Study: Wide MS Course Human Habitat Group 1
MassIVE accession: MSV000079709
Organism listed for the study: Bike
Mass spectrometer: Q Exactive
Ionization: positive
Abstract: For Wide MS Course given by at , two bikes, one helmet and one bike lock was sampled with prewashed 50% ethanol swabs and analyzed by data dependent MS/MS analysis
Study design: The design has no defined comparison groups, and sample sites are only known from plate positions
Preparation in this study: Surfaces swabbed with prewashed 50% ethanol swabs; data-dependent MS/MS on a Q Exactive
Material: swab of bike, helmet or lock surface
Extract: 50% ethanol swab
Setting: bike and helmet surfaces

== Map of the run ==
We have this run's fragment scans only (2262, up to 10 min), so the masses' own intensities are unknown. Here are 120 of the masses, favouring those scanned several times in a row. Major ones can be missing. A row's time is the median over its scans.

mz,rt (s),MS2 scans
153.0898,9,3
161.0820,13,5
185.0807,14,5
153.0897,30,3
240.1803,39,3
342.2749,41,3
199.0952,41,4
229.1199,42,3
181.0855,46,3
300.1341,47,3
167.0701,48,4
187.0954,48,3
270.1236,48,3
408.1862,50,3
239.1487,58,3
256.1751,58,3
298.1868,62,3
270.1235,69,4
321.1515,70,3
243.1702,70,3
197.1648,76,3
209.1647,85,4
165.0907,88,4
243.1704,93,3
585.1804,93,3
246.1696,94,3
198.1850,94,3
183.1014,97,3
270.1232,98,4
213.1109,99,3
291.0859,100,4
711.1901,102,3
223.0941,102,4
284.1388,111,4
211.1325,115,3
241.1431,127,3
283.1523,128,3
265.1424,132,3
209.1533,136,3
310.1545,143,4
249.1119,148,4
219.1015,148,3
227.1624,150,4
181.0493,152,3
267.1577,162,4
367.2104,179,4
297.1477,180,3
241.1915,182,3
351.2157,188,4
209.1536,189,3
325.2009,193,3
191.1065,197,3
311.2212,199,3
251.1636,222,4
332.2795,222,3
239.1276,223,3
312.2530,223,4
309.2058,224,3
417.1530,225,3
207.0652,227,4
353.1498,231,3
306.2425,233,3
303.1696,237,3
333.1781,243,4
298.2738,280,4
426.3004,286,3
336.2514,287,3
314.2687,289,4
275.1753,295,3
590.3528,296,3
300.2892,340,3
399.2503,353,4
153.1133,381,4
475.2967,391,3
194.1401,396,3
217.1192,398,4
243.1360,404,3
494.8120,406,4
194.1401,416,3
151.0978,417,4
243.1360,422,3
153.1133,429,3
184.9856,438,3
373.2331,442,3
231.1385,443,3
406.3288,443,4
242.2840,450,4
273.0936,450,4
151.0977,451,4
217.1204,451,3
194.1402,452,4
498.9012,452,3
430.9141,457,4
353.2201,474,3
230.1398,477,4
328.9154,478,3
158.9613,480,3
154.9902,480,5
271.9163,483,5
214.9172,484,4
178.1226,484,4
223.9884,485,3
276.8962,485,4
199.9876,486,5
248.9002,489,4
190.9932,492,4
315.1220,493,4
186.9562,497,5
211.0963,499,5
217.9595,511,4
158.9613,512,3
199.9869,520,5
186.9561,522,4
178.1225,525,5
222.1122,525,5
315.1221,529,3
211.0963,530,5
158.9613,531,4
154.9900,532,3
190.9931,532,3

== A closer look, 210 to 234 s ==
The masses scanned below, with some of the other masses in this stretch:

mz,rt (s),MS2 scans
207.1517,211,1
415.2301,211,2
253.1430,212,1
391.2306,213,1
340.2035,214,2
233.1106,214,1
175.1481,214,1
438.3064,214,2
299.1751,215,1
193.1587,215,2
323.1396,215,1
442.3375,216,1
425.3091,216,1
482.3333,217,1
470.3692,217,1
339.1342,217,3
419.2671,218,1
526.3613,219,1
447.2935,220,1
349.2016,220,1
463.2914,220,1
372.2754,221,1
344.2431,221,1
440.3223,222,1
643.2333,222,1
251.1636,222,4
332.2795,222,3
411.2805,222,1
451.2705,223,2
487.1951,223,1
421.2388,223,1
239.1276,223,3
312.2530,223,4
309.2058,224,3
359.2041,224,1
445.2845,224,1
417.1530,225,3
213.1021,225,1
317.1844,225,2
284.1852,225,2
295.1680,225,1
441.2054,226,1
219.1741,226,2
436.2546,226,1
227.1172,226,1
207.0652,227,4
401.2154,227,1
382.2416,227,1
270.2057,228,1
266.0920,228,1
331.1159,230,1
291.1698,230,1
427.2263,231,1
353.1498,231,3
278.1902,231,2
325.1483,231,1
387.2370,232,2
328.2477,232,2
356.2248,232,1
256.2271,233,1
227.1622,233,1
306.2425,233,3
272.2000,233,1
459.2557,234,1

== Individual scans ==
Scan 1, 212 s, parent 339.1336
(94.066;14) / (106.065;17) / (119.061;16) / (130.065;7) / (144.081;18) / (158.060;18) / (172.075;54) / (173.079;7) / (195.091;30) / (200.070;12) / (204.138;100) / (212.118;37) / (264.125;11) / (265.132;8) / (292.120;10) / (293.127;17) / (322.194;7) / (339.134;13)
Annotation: C19H19N2O4+; most likely C19H18N2O4 as [M+H]+. No structure assigned.
Peaks:
  339.134 C19H19N2O4+ precursor
  293.127 C18H17N2O2+ (loss of CH2O2)
  292.120 C18H16N2O2+•
  264.125 C17H16N2O+•
  200.070 C12H10NO2+ (loss of C7H9NO2)
  195.091 C13H11N2+ (loss of C6H8O4)
  172.075 C11H10NO+ (loss of C8H9NO3)
  158.060 C10H8NO+ (loss of C9H11NO3)
  144.081 C10H10N+ (loss of C9H9NO4)
  130.065 C9H8N+
  119.061 C7H7N2+
  106.065 C7H8N+
  94.066 C6H8N+

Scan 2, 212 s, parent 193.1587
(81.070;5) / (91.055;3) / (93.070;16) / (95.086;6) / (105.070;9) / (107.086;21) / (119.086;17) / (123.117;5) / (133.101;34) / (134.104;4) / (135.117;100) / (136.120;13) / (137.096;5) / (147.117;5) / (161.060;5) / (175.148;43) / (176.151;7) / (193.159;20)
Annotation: Composition C13H21O+; not identified further.
Peaks:
  193.159 C13H21O+ precursor
  175.148 C13H19+ (loss of H2O)
  147.117 C11H15+ (loss of C2H6O)
  137.096 C9H13O+ (loss of C4H8)
  135.117 C10H15+ (loss of C3H6O)
  133.101 C10H13+ (loss of C3H8O)
  123.117 C9H15+ (loss of C4H6O)
  119.086 C9H11+ (loss of C4H10O)
  107.086 C8H11+ (loss of C5H10O)
  105.070 C8H9+ (loss of C5H12O)
  95.086 C7H11+ (loss of C6H10O)
  93.070 C7H9+ (loss of C6H12O)
  81.070 C6H9+ (loss of C7H12O)

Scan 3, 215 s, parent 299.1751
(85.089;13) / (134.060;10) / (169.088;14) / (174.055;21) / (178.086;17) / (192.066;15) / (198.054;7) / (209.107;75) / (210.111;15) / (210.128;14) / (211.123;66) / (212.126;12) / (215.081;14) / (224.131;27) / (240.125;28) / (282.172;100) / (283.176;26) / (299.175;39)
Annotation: Ion formula probably C18H23N2O2+.
Peaks:
  299.175 C18H23N2O2+ precursor
  282.172 C18H22N2O+•
  240.125 C15H16N2O+•
  224.131 C15H16N2+•
  215.081 C12H11N2O2+ (loss of C6H12)
  211.123 C14H15N2+ (loss of C4H8O2)
  210.128 C15H16N+ (loss of C3H7NO2)
  209.107 C14H13N2+ (loss of C4H10O2)
  198.054 C12H8NO2+ (loss of C6H15N)
  178.086 C10H12NO2+ (loss of C8H11N)
  174.055 C10H8NO2+ (loss of C8H15N)
  169.088 C12H11N+•
  134.060 C8H8NO+ (loss of C10H15NO)

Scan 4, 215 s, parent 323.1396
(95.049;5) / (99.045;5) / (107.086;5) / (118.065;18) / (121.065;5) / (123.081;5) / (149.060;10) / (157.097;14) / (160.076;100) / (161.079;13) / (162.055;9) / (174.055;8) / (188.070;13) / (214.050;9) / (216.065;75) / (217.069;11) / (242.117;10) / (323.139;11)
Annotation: C19H19N2O3+; most likely C19H18N2O3 as [M+H]+. No structure assigned.
Peaks:
  323.139 C19H19N2O3+ precursor
  242.117 C15H16NO2+ (loss of C4H3NO)
  216.065 C12H10NO3+ (loss of C7H9N)
  214.050 C12H8NO3+ (loss of C7H11N)
  188.070 C11H10NO2+ (loss of C8H9NO)
  174.055 C10H8NO2+ (loss of C9H11NO)
  162.055 C9H8NO2+ (loss of C10H11NO)
  160.076 C10H10NO+ (loss of C9H9NO2)
  157.097 C7H13N2O2+ (loss of C12H6O)
  149.060 C9H9O2+ (loss of C10H10N2O)
  123.081 C8H11O+
  121.065 C8H9O+
  118.065 C8H8N+
  107.086 C8H11+
  99.045 C5H7O2+
  95.049 C6H7O+

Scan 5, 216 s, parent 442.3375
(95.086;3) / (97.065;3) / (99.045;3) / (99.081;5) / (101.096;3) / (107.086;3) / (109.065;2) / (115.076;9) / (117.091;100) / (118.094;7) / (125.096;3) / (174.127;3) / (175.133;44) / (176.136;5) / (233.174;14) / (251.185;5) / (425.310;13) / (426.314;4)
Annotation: Likely PPG (7), CC(O)COC(C)COC(C)COC(C)COC(C)COC(C)COC(C)CO (C21H44O8, [M+NH4]+). Likely class: Organooxygen compounds.
Peaks:
  425.310 C21H45O8+ (loss of NH3)
  251.185 C12H27O5+ (loss of C9H21NO3)
  233.174 C12H25O4+
  175.133 C9H19O3+
  117.091 C6H13O2+
  115.076 C6H11O2+
  99.081 C6H11O+
Candidates for C21H44O8 [M+NH4]+, with the chance of each:
  0.74 PPG (7), CC(O)COC(C)COC(C)COC(C)COC(C)COC(C)COC(C)CO
  0.04 CC(O)COCC(C)OCC(C)OCC(C)OCC(C)OCC(C)OCC(C)O
  0.22 other

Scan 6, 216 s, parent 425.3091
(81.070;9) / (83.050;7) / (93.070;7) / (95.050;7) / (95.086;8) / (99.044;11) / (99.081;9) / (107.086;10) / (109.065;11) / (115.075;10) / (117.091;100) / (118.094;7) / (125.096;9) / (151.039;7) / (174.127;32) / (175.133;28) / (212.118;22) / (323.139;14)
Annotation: Likely PPG (7), CC(O)COC(C)COC(C)COC(C)COC(C)COC(C)COC(C)CO or a close isomer (C21H44O8, [M+H]+). Likely class: Organooxygen compounds.
Peaks:
  175.133 C9H19O3+
  151.039 C8H7O3+
  125.096 C8H13O+
  117.091 C6H13O2+
  115.075 C6H11O2+
  109.065 C7H9O+
  107.086 C8H11+
  99.081 C6H11O+
  99.044 C5H7O2+
  95.086 C7H11+
  95.050 C6H7O+
  93.070 C7H9+
  83.050 C5H7O+
  81.070 C6H9+
Candidates for C21H44O8 [M+H]+, with the chance of each:
  0.33 PPG (7), CC(O)COC(C)COC(C)COC(C)COC(C)COC(C)COC(C)CO
  0.05 OCCCOCCCOCCCOCCCOCCCOCCCOCCCO
  0.04 CC(O)COCC(C)OCC(C)OCC(C)OCC(C)OCC(C)OCC(C)O
  0.58 other

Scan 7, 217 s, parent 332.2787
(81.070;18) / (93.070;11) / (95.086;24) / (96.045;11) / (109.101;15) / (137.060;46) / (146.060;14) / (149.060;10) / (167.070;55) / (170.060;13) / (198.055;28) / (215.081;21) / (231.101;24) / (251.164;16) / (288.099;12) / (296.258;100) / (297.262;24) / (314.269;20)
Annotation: C18H38NO4+; most likely C18H37NO4 as [M+H]+. No structure assigned.
Peaks:
  314.269 C18H36NO3+ (loss of H2O)
  296.258 C18H34NO2+ (loss of 2 H2O)
  137.060 C8H9O2+
  109.101 C8H13+
  96.045 C5H6NO+
  95.086 C7H11+
  93.070 C7H9+
  81.070 C6H9+

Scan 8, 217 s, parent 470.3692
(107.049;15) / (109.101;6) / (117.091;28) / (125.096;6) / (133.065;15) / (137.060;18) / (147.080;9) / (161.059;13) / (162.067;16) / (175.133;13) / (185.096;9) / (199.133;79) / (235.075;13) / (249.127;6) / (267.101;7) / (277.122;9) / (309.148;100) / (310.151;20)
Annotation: By mass alone: 125.096 C8H13O+, 117.091 C6H13O2+, 109.101 C8H13+, 107.049 C7H7O+. No confident formula. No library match.

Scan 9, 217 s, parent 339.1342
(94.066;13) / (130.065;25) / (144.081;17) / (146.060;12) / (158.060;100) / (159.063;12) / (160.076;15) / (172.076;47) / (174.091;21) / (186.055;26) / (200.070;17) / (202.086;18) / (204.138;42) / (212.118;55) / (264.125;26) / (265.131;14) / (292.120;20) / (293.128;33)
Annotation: C19H19N2O4+; most likely C19H18N2O4 as [M+H]+. No structure assigned.
Peaks:
  293.128 C18H17N2O2+ (loss of CH2O2)
  292.120 C18H16N2O2+•
  264.125 C17H16N2O+•
  202.086 C12H12NO2+ (loss of C7H7NO2)
  200.070 C12H10NO2+ (loss of C7H9NO2)
  186.055 C11H8NO2+ (loss of C8H11NO2)
  174.091 C11H12NO+ (loss of C8H7NO3)
  172.076 C11H10NO+ (loss of C8H9NO3)
  160.076 C10H10NO+ (loss of C9H9NO3)
  158.060 C10H8NO+ (loss of C9H11NO3)
  146.060 C9H8NO+ (loss of C10H11NO3)
  144.081 C10H10N+ (loss of C9H9NO4)
  130.065 C9H8N+
  94.066 C6H8N+

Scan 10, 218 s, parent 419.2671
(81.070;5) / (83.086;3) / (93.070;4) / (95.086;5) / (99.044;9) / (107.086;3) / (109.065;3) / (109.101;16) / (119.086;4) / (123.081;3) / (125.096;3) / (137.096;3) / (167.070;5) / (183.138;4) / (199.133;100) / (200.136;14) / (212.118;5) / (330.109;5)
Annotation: By mass alone: 109.101 C8H13+, 99.044 C5H7O2+, 81.070 C6H9+. No confident formula. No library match.

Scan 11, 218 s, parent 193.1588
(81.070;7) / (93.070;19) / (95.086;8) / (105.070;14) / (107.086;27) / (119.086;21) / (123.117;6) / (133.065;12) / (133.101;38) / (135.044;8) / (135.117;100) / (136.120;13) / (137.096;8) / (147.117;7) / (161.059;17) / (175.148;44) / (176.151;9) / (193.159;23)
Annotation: C13H21O+; most likely C13H20O as [M+H]+. No structure assigned.
Peaks:
  193.159 C13H21O+ precursor
  175.148 C13H19+ (loss of H2O)
  147.117 C11H15+ (loss of C2H6O)
  137.096 C9H13O+ (loss of C4H8)
  135.117 C10H15+ (loss of C3H6O)
  133.101 C10H13+ (loss of C3H8O)
  123.117 C9H15+ (loss of C4H6O)
  119.086 C9H11+ (loss of C4H10O)
  107.086 C8H11+ (loss of C5H10O)
  105.070 C8H9+ (loss of C5H12O)
  95.086 C7H11+ (loss of C6H10O)
  93.070 C7H9+ (loss of C6H12O)
  81.070 C6H9+ (loss of C7H12O)
Candidates for C13H20O [M+H]+, with the chance of each:
  0.10 Ionone, CC(=O)C=CC1C(C)=CCCC1(C)C
  0.05 1-(3-methyl-6-prop-1-en-2-ylcyclohex-2-en-1-yl)propan-2-one, C=C(C)C1CCC(C)=CC1CC(C)=O
  0.04 pseudoionone, CC(=O)C=CC=C(C)CCC=C(C)C
  0.81 other

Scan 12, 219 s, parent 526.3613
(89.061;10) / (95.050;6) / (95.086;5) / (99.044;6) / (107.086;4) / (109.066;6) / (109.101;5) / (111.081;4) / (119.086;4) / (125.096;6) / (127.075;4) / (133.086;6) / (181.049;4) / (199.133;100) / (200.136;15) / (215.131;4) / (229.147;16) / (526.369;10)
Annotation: By mass alone: 133.086 C6H13O3+, 125.096 C8H13O+, 109.101 C8H13+, 99.044 C5H7O2+, 95.050 C6H7O+. No confident formula. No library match.

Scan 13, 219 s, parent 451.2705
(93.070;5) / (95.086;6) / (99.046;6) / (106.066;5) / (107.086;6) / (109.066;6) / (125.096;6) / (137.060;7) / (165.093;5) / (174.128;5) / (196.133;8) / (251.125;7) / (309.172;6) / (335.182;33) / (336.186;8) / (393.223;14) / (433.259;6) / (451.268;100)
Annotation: By mass alone: 174.128 C12H16N+, 125.096 C8H13O+, 107.086 C8H11+, 106.066 C7H8N+, 95.086 C7H11+, 93.070 C7H9+. No confident formula. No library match.

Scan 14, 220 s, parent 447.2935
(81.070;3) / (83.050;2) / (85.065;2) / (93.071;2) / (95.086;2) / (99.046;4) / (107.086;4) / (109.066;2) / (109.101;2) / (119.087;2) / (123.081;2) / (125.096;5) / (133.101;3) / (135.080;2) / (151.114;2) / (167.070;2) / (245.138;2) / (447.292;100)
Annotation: Appears at about the same time as scan 5, and the two masses fit one molecule, C21H44O8, as [M+NH4]+ there and [M+Na]+ here. Tentatively PPG (7), CC(O)COC(C)COC(C)COC(C)COC(C)COC(C)COC(C)CO or a related isomer (C21H44O8, [M+Na]+). Another ion of the same compound would help confirm this.
Peaks:
  447.292 C21H44NaO8+ precursor
  245.138 C12H21O5+
  167.070 C9H11O3+
  135.080 C9H11O+
  133.101 C10H13+
  125.096 C8H13O+
  123.081 C8H11O+
  109.101 C8H13+
  107.086 C8H11+
  95.086 C7H11+
  85.065 C5H9O+
  83.050 C5H7O+
  81.070 C6H9+

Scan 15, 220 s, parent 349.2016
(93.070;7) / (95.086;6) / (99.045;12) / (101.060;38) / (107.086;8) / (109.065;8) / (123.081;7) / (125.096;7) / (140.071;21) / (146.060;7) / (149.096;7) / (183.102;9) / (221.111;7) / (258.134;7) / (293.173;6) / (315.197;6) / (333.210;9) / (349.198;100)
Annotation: By mass alone: 149.096 C10H13O+, 140.071 C7H10NO2+, 125.096 C8H13O+, 123.081 C8H11O+, 109.065 C7H9O+, 107.086 C8H11+, 101.060 C5H9O2+, 95.086 C7H11+, 93.070 C7H9+. No confident formula. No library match.

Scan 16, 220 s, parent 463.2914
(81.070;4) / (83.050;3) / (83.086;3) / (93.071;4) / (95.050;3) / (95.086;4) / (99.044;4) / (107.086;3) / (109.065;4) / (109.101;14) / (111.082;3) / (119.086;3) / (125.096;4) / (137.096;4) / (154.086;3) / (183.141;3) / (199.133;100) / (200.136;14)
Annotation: By mass alone: 109.101 C8H13+. Formula candidates: C24H39N4O5+ 0.12. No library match.

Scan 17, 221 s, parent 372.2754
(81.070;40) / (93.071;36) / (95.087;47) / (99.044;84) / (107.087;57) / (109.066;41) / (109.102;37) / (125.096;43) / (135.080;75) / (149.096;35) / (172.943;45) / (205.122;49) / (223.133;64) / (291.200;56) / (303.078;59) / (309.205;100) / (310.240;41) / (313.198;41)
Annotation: By mass alone: 149.096 C10H13O+, 135.080 C9H11O+, 125.096 C8H13O+, 109.102 C8H13+, 99.044 C5H7O2+, 81.070 C6H9+. Formula candidates: C20H38NO5+ 0.10. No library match.

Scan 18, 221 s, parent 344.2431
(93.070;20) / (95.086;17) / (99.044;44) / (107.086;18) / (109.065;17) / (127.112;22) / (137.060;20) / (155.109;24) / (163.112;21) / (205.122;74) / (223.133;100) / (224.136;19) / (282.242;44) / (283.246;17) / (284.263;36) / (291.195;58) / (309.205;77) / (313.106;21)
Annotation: Composition C18H34NO5+; not identified further.
Peaks:
  309.205 C18H29O4+ (loss of H2O + NH3)
  291.195 C18H27O3+ (loss of 2 H2O + NH3)
  282.242 C17H32NO2+ (loss of CH2O3)
  163.112 C11H15O+
  137.060 C8H9O2+
  127.112 C8H15O+
  109.065 C7H9O+
  107.086 C8H11+
  99.044 C5H7O2+
  95.086 C7H11+
  93.070 C7H9+

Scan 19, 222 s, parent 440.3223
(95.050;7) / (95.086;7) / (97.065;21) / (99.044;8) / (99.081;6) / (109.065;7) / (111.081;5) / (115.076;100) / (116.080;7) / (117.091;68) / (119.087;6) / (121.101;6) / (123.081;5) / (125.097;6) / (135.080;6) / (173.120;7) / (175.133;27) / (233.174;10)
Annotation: C21H46NO8+; most likely C21H42O8 as [M+NH4]+. No structure assigned.
Peaks:
  233.174 C12H25O4+
  175.133 C9H19O3+
  135.080 C9H11O+
  125.097 C8H13O+
  123.081 C8H11O+
  121.101 C9H13+
  117.091 C6H13O2+
  115.076 C6H11O2+
  111.081 C7H11O+
  109.065 C7H9O+
  99.081 C6H11O+
  99.044 C5H7O2+
  97.065 C6H9O+
  95.086 C7H11+
  95.050 C6H7O+

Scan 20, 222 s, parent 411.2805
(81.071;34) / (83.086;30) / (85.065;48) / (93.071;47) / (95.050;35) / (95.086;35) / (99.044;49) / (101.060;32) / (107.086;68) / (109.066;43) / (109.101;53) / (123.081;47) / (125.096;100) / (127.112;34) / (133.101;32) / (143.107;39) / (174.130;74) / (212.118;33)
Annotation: By mass alone: 143.107 C8H15O2+, 133.101 C10H13+, 127.112 C8H15O+, 125.096 C8H13O+, 123.081 C8H11O+, 109.101 C8H13+, 107.086 C8H11+, 101.060 C5H9O2+, 99.044 C5H7O2+, 95.086 C7H11+, 95.050 C6H7O+, 85.065 C5H9O+, 83.086 C6H11+. No confident formula. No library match.

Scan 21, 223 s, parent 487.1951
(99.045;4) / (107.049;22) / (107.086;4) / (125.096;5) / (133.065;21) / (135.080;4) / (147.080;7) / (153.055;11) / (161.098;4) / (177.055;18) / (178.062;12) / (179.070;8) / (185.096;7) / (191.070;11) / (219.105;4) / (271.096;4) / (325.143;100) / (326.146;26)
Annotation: Neutral losses: C6H10O5 to 325.143. By mass alone: 153.055 C8H9O3+, 125.096 C8H13O+, 107.049 C7H7O+. No confident formula. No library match.

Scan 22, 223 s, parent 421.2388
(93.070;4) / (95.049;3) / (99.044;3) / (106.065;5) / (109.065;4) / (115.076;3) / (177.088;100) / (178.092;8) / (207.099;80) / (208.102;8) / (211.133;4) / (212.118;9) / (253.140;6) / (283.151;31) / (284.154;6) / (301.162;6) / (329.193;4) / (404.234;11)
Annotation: Likely COCOCN(COC)c1nc(N(COC)COC)nc(N(COC)COC)n1 (C16H32N6O7, [M+H]+).
Peaks:
  329.193 C13H25N6O4+ (loss of C3H8O3)
  301.162 C11H21N6O4+ (loss of C5H12O3)
  283.151 C10H23N2O7+ (loss of C6H10N4)
  253.140 C9H21N2O6+ (loss of C7H12N4O)
  212.118 C13H14N3+
  207.099 C8H11N6O+
  177.088 C7H9N6+
  106.065 C7H8N+
Candidates for C16H32N6O7 [M+H]+, with the chance of each:
  0.73 COCOCN(COC)c1nc(N(COC)COC)nc(N(COC)COC)n1
  0.27 other

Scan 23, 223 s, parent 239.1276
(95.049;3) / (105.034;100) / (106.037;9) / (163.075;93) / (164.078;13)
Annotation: C13H19O4+; most likely C13H18O4 as [M+H]+. No structure assigned. Likely class: Benzene and substituted derivatives.
Peaks:
  163.075 C10H11O2+ (loss of C3H8O2)
  105.034 C7H5O+ (loss of C6H14O3)

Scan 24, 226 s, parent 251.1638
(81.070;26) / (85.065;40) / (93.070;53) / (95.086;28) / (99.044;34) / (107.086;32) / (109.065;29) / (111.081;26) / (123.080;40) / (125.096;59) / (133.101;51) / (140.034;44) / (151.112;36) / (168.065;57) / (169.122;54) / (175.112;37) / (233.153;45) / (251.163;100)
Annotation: Composition C15H23O3+; not identified further.
Peaks:
  251.163 C15H23O3+ precursor
  233.153 C15H21O2+ (loss of H2O)
  175.112 C12H15O+ (loss of C3H8O2)
  169.122 C10H17O2+ (loss of C5H6O)
  151.112 C10H15O+ (loss of C5H8O2)
  133.101 C10H13+ (loss of C5H10O3)
  125.096 C8H13O+ (loss of C7H10O2)
  123.080 C8H11O+ (loss of C7H12O2)
  111.081 C7H11O+ (loss of C8H12O2)
  109.065 C7H9O+ (loss of C8H14O2)
  107.086 C8H11+ (loss of C7H12O3)
  99.044 C5H7O2+ (loss of C10H16O)
  95.086 C7H11+ (loss of C8H12O3)
  93.070 C7H9+ (loss of C8H14O3)
  85.065 C5H9O+ (loss of C10H14O2)
  81.070 C6H9+ (loss of C9H14O3)

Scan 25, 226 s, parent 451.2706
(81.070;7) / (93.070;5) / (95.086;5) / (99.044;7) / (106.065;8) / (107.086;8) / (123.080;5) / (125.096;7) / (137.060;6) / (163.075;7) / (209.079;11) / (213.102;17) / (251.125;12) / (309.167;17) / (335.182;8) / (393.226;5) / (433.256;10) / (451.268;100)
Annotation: By mass alone: 125.096 C8H13O+, 123.080 C8H11O+, 107.086 C8H11+, 106.065 C7H8N+, 99.044 C5H7O2+, 95.086 C7H11+, 93.070 C7H9+, 81.070 C6H9+. No confident formula. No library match.

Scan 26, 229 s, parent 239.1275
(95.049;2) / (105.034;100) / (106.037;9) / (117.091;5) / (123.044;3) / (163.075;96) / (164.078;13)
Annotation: C13H19O4+; most likely C13H18O4 as [M+H]+. No structure assigned. Likely class: Benzene and substituted derivatives.
Peaks:
  163.075 C10H11O2+ (loss of C3H8O2)
  117.091 C6H13O2+ (loss of C7H6O2)
  105.034 C7H5O+ (loss of C6H14O3)

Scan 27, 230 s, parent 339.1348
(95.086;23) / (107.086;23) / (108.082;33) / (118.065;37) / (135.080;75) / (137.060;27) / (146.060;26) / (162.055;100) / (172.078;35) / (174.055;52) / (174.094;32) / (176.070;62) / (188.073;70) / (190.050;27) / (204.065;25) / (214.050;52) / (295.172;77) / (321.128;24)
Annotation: By mass alone: 135.080 C9H11O+, 118.065 C8H8N+, 107.086 C8H11+, 95.086 C7H11+. No confident formula. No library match.

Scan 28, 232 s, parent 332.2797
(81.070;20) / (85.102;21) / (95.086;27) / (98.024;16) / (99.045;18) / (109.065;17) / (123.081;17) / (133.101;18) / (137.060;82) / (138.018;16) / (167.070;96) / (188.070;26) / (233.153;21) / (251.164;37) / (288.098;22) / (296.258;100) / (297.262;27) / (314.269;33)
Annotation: C18H38NO4+; most likely C18H37NO4 as [M+H]+. No structure assigned.
Peaks:
  314.269 C18H36NO3+ (loss of H2O)
  296.258 C18H34NO2+ (loss of 2 H2O)
  137.060 C8H9O2+
  133.101 C10H13+
  123.081 C8H11O+
  109.065 C7H9O+
  98.024 C4H4NO2+
  95.086 C7H11+
  85.102 C6H13+
  81.070 C6H9+

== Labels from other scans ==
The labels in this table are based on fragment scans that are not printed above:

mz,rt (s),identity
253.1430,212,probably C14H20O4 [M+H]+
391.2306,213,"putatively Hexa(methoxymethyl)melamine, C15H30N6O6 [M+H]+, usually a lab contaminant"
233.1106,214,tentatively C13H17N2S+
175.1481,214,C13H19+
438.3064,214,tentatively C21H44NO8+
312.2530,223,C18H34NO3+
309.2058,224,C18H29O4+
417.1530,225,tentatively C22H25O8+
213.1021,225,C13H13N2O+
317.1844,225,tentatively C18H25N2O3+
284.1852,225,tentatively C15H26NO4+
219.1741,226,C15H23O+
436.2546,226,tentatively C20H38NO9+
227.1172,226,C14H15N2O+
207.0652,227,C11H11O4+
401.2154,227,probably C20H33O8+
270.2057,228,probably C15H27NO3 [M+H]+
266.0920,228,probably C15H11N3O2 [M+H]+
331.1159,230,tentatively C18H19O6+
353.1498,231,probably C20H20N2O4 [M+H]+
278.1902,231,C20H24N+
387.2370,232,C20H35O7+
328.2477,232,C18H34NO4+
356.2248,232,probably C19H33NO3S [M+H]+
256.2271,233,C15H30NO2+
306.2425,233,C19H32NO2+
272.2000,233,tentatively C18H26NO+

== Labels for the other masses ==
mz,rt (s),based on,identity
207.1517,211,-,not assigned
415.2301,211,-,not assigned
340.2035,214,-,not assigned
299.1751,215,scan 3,tentatively C18H23N2O2+
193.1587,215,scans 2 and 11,probably C13H20O [M+H]+
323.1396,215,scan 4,probably C19H18N2O3 [M+H]+
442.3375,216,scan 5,"likely PPG (7), C21H44O8 [M+NH4]+, usually a lab contaminant"
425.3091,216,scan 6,"likely PPG (7) or an isomer, C21H44O8 [M+H]+, usually a lab contaminant"
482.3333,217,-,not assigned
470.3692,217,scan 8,not assigned
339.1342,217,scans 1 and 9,probably C19H18N2O4 [M+H]+
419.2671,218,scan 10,not assigned
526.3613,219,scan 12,not assigned
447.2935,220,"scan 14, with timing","probably [M+Na]+ of the molecule that gives 442.3375 (likely PPG (7)), usually a lab contaminant"
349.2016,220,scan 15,not assigned
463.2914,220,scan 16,not assigned
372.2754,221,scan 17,not assigned
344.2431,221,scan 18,C18H34NO5+
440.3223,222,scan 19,probably C21H42O8 [M+NH4]+
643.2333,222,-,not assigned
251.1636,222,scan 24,C15H23O3+
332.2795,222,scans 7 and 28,probably C18H37NO4 [M+H]+
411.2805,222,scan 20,not assigned
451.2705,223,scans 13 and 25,not assigned
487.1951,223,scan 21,not assigned
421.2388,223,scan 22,"likely COCOCN(COC)c1nc(N(COC)COC)nc(N(COC)COC)n1, C16H32N6O7 [M+H]+, usually a lab contaminant"
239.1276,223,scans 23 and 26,probably C13H18O4 [M+H]+
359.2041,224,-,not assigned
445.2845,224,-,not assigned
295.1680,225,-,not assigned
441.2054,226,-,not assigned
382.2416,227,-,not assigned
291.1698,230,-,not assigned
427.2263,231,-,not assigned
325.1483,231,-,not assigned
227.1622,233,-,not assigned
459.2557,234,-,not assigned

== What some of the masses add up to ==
- At 216 s, 2 masses probably come from one molecule, likely PPG (7) (C21H44O8), usually a lab contaminant: 442.3375 [M+NH4]+ and 447.2935 [M+Na]+.